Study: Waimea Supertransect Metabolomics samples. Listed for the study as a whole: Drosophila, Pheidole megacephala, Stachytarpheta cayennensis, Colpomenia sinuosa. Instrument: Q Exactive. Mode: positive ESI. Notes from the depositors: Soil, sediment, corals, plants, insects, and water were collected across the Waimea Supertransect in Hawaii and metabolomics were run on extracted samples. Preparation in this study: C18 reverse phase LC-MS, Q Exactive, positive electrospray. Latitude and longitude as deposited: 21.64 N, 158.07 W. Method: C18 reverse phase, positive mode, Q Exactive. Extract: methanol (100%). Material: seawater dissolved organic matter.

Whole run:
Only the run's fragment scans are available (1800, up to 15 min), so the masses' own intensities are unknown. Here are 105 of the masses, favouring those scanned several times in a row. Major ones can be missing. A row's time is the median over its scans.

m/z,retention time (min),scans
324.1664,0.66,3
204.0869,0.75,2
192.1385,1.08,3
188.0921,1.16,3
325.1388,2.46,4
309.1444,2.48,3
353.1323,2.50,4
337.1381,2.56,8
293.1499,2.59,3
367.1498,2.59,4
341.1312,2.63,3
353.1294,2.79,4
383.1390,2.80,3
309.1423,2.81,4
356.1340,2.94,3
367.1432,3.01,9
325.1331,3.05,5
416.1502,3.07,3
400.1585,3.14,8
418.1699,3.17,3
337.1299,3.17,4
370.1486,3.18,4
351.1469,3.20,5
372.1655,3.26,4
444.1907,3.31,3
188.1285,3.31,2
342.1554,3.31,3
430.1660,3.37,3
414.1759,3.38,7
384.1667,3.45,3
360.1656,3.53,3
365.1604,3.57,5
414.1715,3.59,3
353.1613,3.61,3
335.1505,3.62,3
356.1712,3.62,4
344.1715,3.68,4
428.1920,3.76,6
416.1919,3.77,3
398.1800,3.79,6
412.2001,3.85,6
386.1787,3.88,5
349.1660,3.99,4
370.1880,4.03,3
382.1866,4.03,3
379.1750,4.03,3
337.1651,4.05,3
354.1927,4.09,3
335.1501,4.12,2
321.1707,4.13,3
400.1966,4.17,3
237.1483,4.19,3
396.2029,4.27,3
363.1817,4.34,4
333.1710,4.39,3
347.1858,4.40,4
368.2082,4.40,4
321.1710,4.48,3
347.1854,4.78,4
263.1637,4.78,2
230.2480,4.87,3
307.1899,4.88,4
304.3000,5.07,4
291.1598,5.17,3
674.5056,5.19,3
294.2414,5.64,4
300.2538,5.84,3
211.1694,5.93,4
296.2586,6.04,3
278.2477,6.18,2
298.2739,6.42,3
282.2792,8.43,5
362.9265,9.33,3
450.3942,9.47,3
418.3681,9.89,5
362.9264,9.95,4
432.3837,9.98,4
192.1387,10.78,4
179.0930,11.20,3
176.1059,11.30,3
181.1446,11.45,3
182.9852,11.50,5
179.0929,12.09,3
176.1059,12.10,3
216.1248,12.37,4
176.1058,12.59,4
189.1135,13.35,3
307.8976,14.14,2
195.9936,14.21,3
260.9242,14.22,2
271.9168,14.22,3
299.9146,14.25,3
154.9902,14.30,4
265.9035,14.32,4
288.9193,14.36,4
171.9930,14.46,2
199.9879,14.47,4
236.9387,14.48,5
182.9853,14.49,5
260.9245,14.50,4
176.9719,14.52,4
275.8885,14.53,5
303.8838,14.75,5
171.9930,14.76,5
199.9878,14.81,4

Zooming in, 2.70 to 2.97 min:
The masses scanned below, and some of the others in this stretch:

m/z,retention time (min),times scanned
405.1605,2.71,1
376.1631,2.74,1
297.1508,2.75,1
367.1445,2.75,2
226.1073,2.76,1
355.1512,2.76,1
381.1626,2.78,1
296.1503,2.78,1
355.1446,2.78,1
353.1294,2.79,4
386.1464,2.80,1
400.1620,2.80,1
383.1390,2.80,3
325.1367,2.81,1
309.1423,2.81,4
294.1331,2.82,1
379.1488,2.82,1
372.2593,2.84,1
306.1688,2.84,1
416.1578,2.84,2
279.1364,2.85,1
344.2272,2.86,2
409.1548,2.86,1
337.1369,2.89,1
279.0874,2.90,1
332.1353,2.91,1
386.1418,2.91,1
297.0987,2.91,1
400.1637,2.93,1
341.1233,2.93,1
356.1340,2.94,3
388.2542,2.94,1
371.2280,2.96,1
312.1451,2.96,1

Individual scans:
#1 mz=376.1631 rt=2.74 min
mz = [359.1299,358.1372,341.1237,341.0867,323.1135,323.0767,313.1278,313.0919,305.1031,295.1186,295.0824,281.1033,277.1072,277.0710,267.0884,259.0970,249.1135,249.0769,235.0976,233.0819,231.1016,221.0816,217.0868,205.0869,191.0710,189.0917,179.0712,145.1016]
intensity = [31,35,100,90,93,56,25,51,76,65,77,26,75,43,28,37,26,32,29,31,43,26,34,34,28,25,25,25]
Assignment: C16H26NO9+; most likely C16H22O9 as [M+NH4]+. No structure assigned. (p = 0.96).
Fragment ions: 341.1237: C16H21O8+ loss of H2O + NH3; 323.1135: C16H19O7+ loss of 2 H2O + NH3; 313.1278: C15H21O7+ loss of CH5NO2; 313.0919: C14H17O8+; 305.1031: C16H17O6+; 295.1186: C15H19O6+; 295.0824: C14H15O7+; 281.1033: C14H17O6+; 277.1072: C15H17O5+; 277.0710: C14H13O6+; 267.0884: C13H15O6+; 259.0970: C15H15O4+; 249.1135: C14H17O4+; 249.0769: C13H13O5+; 235.0976: C13H15O4+; 233.0819: C13H13O4+; 231.1016: C14H15O3+; 217.0868: C13H13O3+; 205.0869: C12H13O3+; 191.0710: C11H11O3+; 189.0917: C12H13O2+; 179.0712: C10H11O3+; 145.1016: C11H13+

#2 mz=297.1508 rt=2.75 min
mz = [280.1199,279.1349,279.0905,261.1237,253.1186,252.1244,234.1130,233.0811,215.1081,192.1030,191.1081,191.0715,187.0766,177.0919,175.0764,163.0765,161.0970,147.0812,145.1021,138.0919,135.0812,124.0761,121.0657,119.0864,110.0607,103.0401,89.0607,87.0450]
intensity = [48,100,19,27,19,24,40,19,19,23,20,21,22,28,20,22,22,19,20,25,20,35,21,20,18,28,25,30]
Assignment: By mass alone: 145.1021 C11H13+, 135.0812 C9H11O+, 121.0657 C8H9O+, 119.0864 C9H11+, 103.0401 C4H7O3+, 89.0607 C4H9O2+, 87.0450 C4H7O2+. Commonly read as 89.0607 (polyethylene glycol unit), though other structures fit.

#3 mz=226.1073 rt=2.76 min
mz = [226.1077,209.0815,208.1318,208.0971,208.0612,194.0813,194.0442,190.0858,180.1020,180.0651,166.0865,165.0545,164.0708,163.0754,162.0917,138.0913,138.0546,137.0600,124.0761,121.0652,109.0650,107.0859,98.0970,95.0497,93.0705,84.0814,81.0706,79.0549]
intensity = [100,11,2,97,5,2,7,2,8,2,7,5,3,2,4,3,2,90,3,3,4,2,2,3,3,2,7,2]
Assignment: C11H16NO4+; most likely C11H15NO4 as [M+H]+. No structure assigned. (p = 0.90).
Fragment ions: 226.1077: C11H16NO4+ (precursor); 209.0815: C11H13O4+ loss of NH3; 208.0971: C11H14NO3+ loss of H2O; 180.1020: C10H14NO2+ loss of CH2O2; 166.0865: C9H12NO2+ loss of C2H4O2; 165.0545: C9H9O3+ loss of C2H7NO; 137.0600: C8H9O2+ loss of C3H7NO2; 109.0650: C7H9O+; 81.0706: C6H9+

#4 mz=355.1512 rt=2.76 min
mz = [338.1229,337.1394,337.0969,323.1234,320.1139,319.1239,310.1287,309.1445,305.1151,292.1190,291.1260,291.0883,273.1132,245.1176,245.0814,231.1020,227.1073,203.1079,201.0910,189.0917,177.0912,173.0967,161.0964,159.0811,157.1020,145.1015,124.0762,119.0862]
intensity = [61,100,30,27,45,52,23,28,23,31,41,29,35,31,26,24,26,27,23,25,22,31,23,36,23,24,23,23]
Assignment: Tentative composition C16H23N2O7+. This ion alone may not settle the call. (p = 0.90).
Fragment ions: 338.1229: C16H20NO7+ loss of NH3; 337.1394: C16H21N2O6+ loss of H2O; 323.1234: C15H19N2O6+ loss of CH4O; 320.1139: C16H18NO6+ loss of H2O + NH3; 310.1287: C15H20NO6+ loss of CH3NO; 309.1445: C15H21N2O5+ loss of CH2O2; 305.1151: C15H17N2O5+; 292.1190: C15H18NO5+ loss of CH5NO2; 291.0883: C15H15O6+; 245.1176: C15H17O3+; 245.0814: C14H13O4+; 231.1020: C14H15O3+; 227.1073: C15H15O2+; 203.1079: C13H15O2+; 201.0910: C13H13O2+; 189.0917: C12H13O2+; 177.0912: C11H13O2+; 173.0967: C12H13O+; 161.0964: C11H13O+; 159.0811: C11H11O+; 157.1020: C12H13+; 145.1015: C11H13+; 124.0762: C7H10NO+; 119.0862: C9H11+

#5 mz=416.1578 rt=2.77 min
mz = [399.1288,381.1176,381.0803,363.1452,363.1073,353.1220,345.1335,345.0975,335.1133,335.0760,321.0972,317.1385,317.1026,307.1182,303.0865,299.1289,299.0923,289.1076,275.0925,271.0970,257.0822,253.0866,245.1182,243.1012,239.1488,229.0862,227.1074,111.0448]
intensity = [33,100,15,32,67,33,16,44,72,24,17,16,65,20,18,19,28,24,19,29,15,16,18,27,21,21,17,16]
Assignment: C18H26NO10+; most likely C18H22O10 as [M+NH4]+. No structure assigned. A better scan would help confirm this. (p = 0.91).
Fragment ions: 399.1288: C18H23O10+ loss of NH3; 381.1176: C18H21O9+ loss of H2O + NH3; 363.1073: C18H19O8+ loss of 2 H2O + NH3; 345.0975: C18H17O7+; 335.1133: C17H19O7+; 335.0760: C16H15O8+; 321.0972: C16H17O7+; 317.1026: C17H17O6+; 307.1182: C16H19O6+; 303.0865: C16H15O6+; 299.0923: C17H15O5+; 289.1076: C16H17O5+; 275.0925: C15H15O5+; 271.0970: C16H15O4+; 257.0822: C15H13O4+; 253.0866: C16H13O3+; 245.1182: C15H17O3+; 243.1012: C15H15O3+; 227.1074: C15H15O2+; 111.0448: C6H7O2+

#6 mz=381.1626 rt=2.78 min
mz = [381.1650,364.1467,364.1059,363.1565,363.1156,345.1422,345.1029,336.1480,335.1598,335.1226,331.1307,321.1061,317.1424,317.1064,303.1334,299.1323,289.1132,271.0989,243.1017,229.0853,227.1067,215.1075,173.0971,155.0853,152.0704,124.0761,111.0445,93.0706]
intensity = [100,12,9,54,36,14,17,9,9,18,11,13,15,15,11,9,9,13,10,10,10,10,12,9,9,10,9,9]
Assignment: Mass differences fit 2 H2O to 345.1422, C2H6O to 335.1226. By mass alone: 155.0853 C12H11+, 93.0706 C7H9+.

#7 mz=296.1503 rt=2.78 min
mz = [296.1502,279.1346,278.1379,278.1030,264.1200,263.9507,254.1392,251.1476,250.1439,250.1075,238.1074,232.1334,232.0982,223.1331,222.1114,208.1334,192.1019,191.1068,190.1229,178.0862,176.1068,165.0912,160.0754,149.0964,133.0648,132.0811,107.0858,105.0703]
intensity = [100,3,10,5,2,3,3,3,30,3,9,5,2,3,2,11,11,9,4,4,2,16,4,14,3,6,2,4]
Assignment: C15H22NO5+; most likely C15H21NO5 as [M+H]+. No structure assigned. (p = 0.89).
Fragment ions: 296.1502: C15H22NO5+ (precursor); 254.1392: C13H20NO4+ loss of C2H2O; 250.1439: C14H20NO3+ loss of CH2O2; 250.1075: C13H16NO4+ loss of C2H6O; 238.1074: C12H16NO4+ loss of C3H6O; 232.1334: C14H18NO2+ loss of CH2O2 + H2O; 232.0982: C13H14NO3+; 223.1331: C13H19O3+ loss of C2H3NO2; 208.1334: C12H18NO2+ loss of C3H4O3; 192.1019: C11H14NO2+; 191.1068: C12H15O2+; 190.1229: C12H16NO+; 178.0862: C10H12NO2+; 176.1068: C11H14NO+; 165.0912: C10H13O2+; 160.0754: C10H10NO+; 149.0964: C10H13O+; 133.0648: C9H9O+; 132.0811: C9H10N+; 107.0858: C8H11+; 105.0703: C8H9+

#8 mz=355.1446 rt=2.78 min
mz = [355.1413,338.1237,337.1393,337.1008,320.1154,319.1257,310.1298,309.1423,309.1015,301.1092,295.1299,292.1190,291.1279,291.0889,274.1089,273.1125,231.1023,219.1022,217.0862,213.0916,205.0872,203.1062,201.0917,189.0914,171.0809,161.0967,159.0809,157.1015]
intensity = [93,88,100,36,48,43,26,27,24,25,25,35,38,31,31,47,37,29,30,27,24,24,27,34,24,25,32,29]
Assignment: Reads as calcium adduct ion (CaC13H31O6S+). (p = 0.70)

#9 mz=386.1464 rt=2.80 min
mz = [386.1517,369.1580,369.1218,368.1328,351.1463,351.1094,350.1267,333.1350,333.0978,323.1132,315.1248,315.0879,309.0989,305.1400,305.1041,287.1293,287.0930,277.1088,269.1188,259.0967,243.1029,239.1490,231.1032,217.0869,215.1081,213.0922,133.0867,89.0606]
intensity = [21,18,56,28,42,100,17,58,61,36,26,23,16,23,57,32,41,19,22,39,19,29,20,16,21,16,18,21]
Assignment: C17H24NO9+; most likely C17H20O9 as [M+NH4]+. No structure assigned. (p = 0.93).
Fragment ions: 369.1218: C17H21O9+ loss of NH3; 351.1094: C17H19O8+ loss of H2O + NH3; 350.1267: C17H20NO7+ loss of 2 H2O; 333.0978: C17H17O7+ loss of 2 H2O + NH3; 323.1132: C16H19O7+ loss of CH5NO2; 315.0879: C17H15O6+; 309.0989: C15H17O7+ loss of C2H7NO2; 305.1041: C16H17O6+; 287.0930: C16H15O5+; 277.1088: C15H17O5+; 259.0967: C15H15O4+; 243.1029: C15H15O3+; 231.1032: C14H15O3+; 217.0869: C13H13O3+; 215.1081: C14H15O2+; 213.0922: C14H13O2+; 133.0867: C6H13O3+; 89.0606: C4H9O2+

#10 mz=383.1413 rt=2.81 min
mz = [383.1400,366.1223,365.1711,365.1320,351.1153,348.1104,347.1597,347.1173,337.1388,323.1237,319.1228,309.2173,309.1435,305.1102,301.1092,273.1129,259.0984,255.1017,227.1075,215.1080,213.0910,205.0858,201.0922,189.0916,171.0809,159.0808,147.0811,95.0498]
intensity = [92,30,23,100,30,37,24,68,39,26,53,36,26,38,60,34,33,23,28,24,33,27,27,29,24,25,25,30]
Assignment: Tentative composition C21H20FN2O4+. (p = 0.58).
Possible structures for C21H19FN2O4 [M+H]+ (probability): 35% COc1cc[nH]c1C=C1C(=O)Nc2ccc(F)c(C#CC3(O)CCOCC3)c21; 65% something else
Fragment ions: 383.1400: C21H20FN2O4+ (precursor); 365.1320: C21H18FN2O3+ loss of H2O; 351.1153: C20H16FN2O3+ loss of CH4O; 347.1173: C21H17NO4+•; 305.1102: C19H14FN2O+ loss of C2H6O3; 301.1092: C20H15NO2+•; 273.1129: C16H17O4+; 259.0984: C15H15O4+; 255.1017: C16H15O3+; 213.0910: C14H13O2+; 205.0858: C12H13O3+; 189.0916: C12H13O2+; 171.0809: C12H11O+; 159.0808: C11H11O+; 147.0811: C10H11O+

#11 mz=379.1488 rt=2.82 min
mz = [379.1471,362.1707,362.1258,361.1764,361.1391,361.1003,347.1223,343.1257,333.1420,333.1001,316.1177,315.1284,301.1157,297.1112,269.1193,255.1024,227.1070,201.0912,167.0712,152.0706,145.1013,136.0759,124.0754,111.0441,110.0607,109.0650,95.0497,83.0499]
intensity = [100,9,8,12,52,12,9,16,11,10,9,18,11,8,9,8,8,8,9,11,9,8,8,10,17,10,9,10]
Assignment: Tentative composition C19H21F2N2O4+. A better scan would help confirm this. (p = 0.66).
Fragment ions: 379.1471: C19H21F2N2O4+ (precursor); 361.1391: C19H19F2N2O3+ loss of H2O; 347.1223: C18H17F2N2O3+ loss of CH4O; 343.1257: C19H17F2N2O2+ loss of 2 H2O; 333.1420: C18H19F2N2O2+ loss of CH2O2; 301.1157: C17H15F2N2O+ loss of C2H6O3; 227.1070: C15H15O2+; 201.0912: C13H13O2+; 152.0706: C8H10NO2+; 145.1013: C11H13+; 136.0759: C8H10NO+; 124.0754: C7H10NO+; 111.0441: C6H7O2+; 109.0650: C7H9O+; 83.0499: C5H7O+

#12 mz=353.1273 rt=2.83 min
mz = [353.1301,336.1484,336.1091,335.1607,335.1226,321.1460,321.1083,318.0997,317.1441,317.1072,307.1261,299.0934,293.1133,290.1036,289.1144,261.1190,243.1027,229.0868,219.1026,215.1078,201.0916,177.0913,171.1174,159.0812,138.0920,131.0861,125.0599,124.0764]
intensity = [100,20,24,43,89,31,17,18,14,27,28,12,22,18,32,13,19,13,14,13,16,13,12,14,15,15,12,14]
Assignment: Reads as calcium adduct ion (CaC17H24NO3Na+). (p = 0.60)

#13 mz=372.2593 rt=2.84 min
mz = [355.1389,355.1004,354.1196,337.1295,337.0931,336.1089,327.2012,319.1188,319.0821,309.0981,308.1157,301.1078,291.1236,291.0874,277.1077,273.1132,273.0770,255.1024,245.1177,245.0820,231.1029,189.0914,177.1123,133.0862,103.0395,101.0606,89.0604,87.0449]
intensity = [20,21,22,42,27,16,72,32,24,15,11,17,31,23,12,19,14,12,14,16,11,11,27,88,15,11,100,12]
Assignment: Tentative composition C16H38NO8+. A better scan would help confirm this.

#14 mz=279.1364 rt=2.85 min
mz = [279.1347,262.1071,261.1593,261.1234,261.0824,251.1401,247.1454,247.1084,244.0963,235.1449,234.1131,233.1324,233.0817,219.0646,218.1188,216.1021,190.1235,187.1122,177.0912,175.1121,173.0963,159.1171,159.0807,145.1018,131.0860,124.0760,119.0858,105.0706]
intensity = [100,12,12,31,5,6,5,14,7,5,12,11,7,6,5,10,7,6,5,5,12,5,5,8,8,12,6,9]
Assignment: Mass differences fit CH2O2 to 233.1324. By mass alone: 159.1171 C12H15+, 145.1018 C11H13+, 131.0860 C10H11+, 119.0858 C9H11+, 105.0706 C8H9+.

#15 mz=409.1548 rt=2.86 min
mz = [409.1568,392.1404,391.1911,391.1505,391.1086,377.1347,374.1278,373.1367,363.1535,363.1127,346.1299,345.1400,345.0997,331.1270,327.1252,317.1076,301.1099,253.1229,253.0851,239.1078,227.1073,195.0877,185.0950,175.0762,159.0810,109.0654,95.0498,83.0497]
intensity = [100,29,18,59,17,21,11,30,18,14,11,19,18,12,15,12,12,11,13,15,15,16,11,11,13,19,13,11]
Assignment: Mass differences fit C2H6O to 363.1127, CH2O2 + H2O to 345.1400. By mass alone: 95.0498 C6H7O+, 83.0497 C5H7O+.

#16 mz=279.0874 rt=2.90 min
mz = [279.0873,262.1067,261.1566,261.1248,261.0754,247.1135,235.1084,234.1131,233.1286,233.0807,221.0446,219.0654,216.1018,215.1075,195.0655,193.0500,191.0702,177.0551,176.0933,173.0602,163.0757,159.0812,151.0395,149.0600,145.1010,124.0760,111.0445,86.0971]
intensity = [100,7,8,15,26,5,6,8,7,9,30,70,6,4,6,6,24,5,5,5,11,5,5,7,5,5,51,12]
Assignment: C14H15O6+ fits the precursor's mass; [M+H]+ of C14H14O6. Structure not assigned.
Fragment ions: 279.0873: C14H15O6+ (precursor); 261.0754: C14H13O5+ loss of H2O; 233.0807: C13H13O4+ loss of CH2O2; 221.0446: C11H9O5+ loss of C3H6O; 219.0654: C12H11O4+ loss of C2H4O2; 195.0655: C10H11O4+ loss of C4H4O2; 193.0500: C10H9O4+ loss of C4H6O2; 191.0702: C11H11O3+ loss of C3H4O3; 177.0551: C10H9O3+; 173.0602: C11H9O2+; 163.0757: C10H11O2+; 159.0812: C11H11O+; 151.0395: C8H7O3+; 149.0600: C9H9O2+; 145.1010: C11H13+; 111.0445: C6H7O2+

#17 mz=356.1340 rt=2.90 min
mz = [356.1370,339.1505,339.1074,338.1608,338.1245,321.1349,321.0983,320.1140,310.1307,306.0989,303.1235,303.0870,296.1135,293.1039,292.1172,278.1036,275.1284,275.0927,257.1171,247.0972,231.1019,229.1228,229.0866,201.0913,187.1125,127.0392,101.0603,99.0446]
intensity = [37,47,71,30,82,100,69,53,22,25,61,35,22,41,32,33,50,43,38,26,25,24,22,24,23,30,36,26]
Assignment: The ion is C16H22NO8+. (p = 0.99).
Fragment ions: 356.1370: C16H22NO8+ (precursor); 339.1074: C16H19O8+ loss of NH3; 338.1245: C16H20NO7+ loss of H2O; 321.0983: C16H17O7+ loss of H2O + NH3; 320.1140: C16H18NO6+ loss of 2 H2O; 310.1307: C15H20NO6+ loss of CH2O2; 306.0989: C15H16NO6+; 303.0870: C16H15O6+ loss of 2 H2O + NH3; 296.1135: C14H18NO6+ loss of C2H4O2; 293.1039: C15H17O6+ loss of CH5NO2; 278.1036: C14H16NO5+ loss of C2H6O3; 275.0927: C15H15O5+; 247.0972: C14H15O4+; 231.1019: C14H15O3+; 229.1228: C15H17O2+; 229.0866: C14H13O3+; 201.0913: C13H13O2+; 187.1125: C13H15O+; 127.0392: C6H7O3+; 101.0603: C5H9O2+; 99.0446: C5H7O2+

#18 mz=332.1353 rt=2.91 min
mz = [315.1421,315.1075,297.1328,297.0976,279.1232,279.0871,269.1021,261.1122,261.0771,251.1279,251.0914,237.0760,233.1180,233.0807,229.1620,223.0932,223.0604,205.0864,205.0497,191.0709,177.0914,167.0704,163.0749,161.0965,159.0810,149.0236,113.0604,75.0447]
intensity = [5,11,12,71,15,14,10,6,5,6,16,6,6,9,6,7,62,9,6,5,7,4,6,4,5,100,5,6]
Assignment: C14H22NO8+; most likely C14H18O8 as [M+NH4]+. No structure assigned. A better scan would help confirm this. (p = 0.89).
Fragment ions: 315.1075: C14H19O8+ loss of NH3; 297.0976: C14H17O7+ loss of H2O + NH3; 279.0871: C14H15O6+ loss of 2 H2O + NH3; 269.1021: C13H17O6+ loss of CH5NO2; 261.0771: C14H13O5+; 251.0914: C13H15O5+; 237.0760: C12H13O5+; 233.0807: C13H13O4+; 223.0604: C11H11O5+; 205.0864: C12H13O3+; 205.0497: C11H9O4+; 191.0709: C11H11O3+; 177.0914: C11H13O2+; 167.0704: C9H11O3+; 161.0965: C11H13O+; 159.0810: C11H11O+; 149.0236: C8H5O3+; 113.0604: C6H9O2+; 75.0447: C3H7O2+

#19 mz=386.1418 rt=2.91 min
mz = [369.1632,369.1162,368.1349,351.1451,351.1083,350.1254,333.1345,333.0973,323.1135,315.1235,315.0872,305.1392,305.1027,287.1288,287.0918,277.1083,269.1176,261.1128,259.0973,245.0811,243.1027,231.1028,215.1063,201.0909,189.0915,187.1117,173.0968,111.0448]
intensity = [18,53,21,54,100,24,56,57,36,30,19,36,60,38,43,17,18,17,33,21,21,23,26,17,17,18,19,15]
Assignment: Mass differences fit NH3 to 369.1162. By mass alone: 111.0448 C6H7O2+.

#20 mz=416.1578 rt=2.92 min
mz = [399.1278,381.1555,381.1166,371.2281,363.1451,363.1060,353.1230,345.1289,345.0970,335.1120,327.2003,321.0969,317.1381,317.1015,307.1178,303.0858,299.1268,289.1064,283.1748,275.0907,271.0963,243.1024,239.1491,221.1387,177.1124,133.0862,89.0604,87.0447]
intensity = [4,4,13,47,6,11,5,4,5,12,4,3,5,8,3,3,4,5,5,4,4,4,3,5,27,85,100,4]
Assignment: C18H26NO10+; most likely C18H22O10 as [M+NH4]+. No structure assigned. A better scan would help confirm this. (p = 0.91).
Fragment ions: 399.1278: C18H23O10+ loss of NH3; 353.1230: C17H21O8+ loss of CH5NO2; 345.0970: C18H17O7+; 335.1120: C17H19O7+; 317.1015: C17H17O6+; 289.1064: C16H17O5+; 275.0907: C15H15O5+; 221.1387: C10H21O5+; 177.1124: C8H17O4+; 133.0862: C6H13O3+; 89.0604: C4H9O2+; 87.0447: C4H7O2+

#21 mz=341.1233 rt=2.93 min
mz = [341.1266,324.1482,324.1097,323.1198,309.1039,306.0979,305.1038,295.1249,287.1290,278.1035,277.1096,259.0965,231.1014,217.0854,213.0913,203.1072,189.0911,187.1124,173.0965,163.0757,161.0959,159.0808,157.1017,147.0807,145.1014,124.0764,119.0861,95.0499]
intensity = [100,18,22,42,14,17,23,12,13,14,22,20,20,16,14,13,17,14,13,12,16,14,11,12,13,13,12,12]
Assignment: C16H21O8+; most likely C16H20O8 as [M+H]+. No structure assigned. (p = 0.78).
Fragment ions: 341.1266: C16H21O8+ (precursor); 305.1038: C16H17O6+ loss of 2 H2O; 277.1096: C15H17O5+ loss of CH2O2 + H2O; 259.0965: C15H15O4+; 231.1014: C14H15O3+; 217.0854: C13H13O3+; 213.0913: C14H13O2+; 203.1072: C13H15O2+; 189.0911: C12H13O2+; 187.1124: C13H15O+; 173.0965: C12H13O+; 163.0757: C10H11O2+; 161.0959: C11H13O+; 159.0808: C11H11O+; 157.1017: C12H13+; 147.0807: C10H11O+; 145.1014: C11H13+; 119.0861: C9H11+; 95.0499: C6H7O+

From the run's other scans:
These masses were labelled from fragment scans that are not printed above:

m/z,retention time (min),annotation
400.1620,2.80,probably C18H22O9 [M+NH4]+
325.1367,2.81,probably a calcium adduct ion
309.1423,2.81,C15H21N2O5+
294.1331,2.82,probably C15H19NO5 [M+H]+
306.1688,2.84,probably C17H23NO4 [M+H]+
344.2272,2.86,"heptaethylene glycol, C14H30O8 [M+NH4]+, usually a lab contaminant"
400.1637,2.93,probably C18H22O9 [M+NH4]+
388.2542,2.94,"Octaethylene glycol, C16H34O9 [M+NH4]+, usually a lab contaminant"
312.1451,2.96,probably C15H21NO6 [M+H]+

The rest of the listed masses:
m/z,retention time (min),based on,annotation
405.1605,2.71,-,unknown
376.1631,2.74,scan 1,probably C16H22O9 [M+NH4]+
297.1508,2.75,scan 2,unknown
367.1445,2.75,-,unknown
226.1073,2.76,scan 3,probably C11H15NO4 [M+H]+
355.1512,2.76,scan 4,tentatively C16H23N2O7+
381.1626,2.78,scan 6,unknown
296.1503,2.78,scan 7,probably C15H21NO5 [M+H]+
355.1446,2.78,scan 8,probably a calcium adduct ion
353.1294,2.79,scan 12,probably a calcium adduct ion
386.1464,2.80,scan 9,probably C17H20O9 [M+NH4]+
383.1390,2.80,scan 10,tentatively C21H20FN2O4+
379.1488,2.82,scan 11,tentatively C19H21F2N2O4+
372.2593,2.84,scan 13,tentatively C16H38NO8+
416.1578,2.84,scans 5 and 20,probably C18H22O10 [M+NH4]+
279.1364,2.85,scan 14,unknown
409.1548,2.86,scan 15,unknown
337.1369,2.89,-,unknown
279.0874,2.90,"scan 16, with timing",probably [M+H-2H2O]+ of the molecule that gives 332.1353 (C14H18O8)
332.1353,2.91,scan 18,probably C14H18O8 [M+NH4]+
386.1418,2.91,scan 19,unknown
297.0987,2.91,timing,probably [M+H-H2O]+ of the molecule that gives 332.1353 (C14H18O8)
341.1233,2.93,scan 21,probably C16H20O8 [M+H]+
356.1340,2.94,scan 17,C16H22NO8+
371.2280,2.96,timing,"probably [M+H]+ of the molecule that gives 388.2542 (Octaethylene glycol), usually a lab contaminant"

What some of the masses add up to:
- At 2.91 min, 3 masses probably come from one molecule, C14H18O8: 332.1353 [M+NH4]+, 297.0987 [M+H-H2O]+ and 279.0874 [M+H-2H2O]+.
- At 2.94 min, 2 masses probably come from one molecule, Octaethylene glycol (C16H34O9), usually a lab contaminant: 388.2542 [M+NH4]+ and 371.2280 [M+H]+.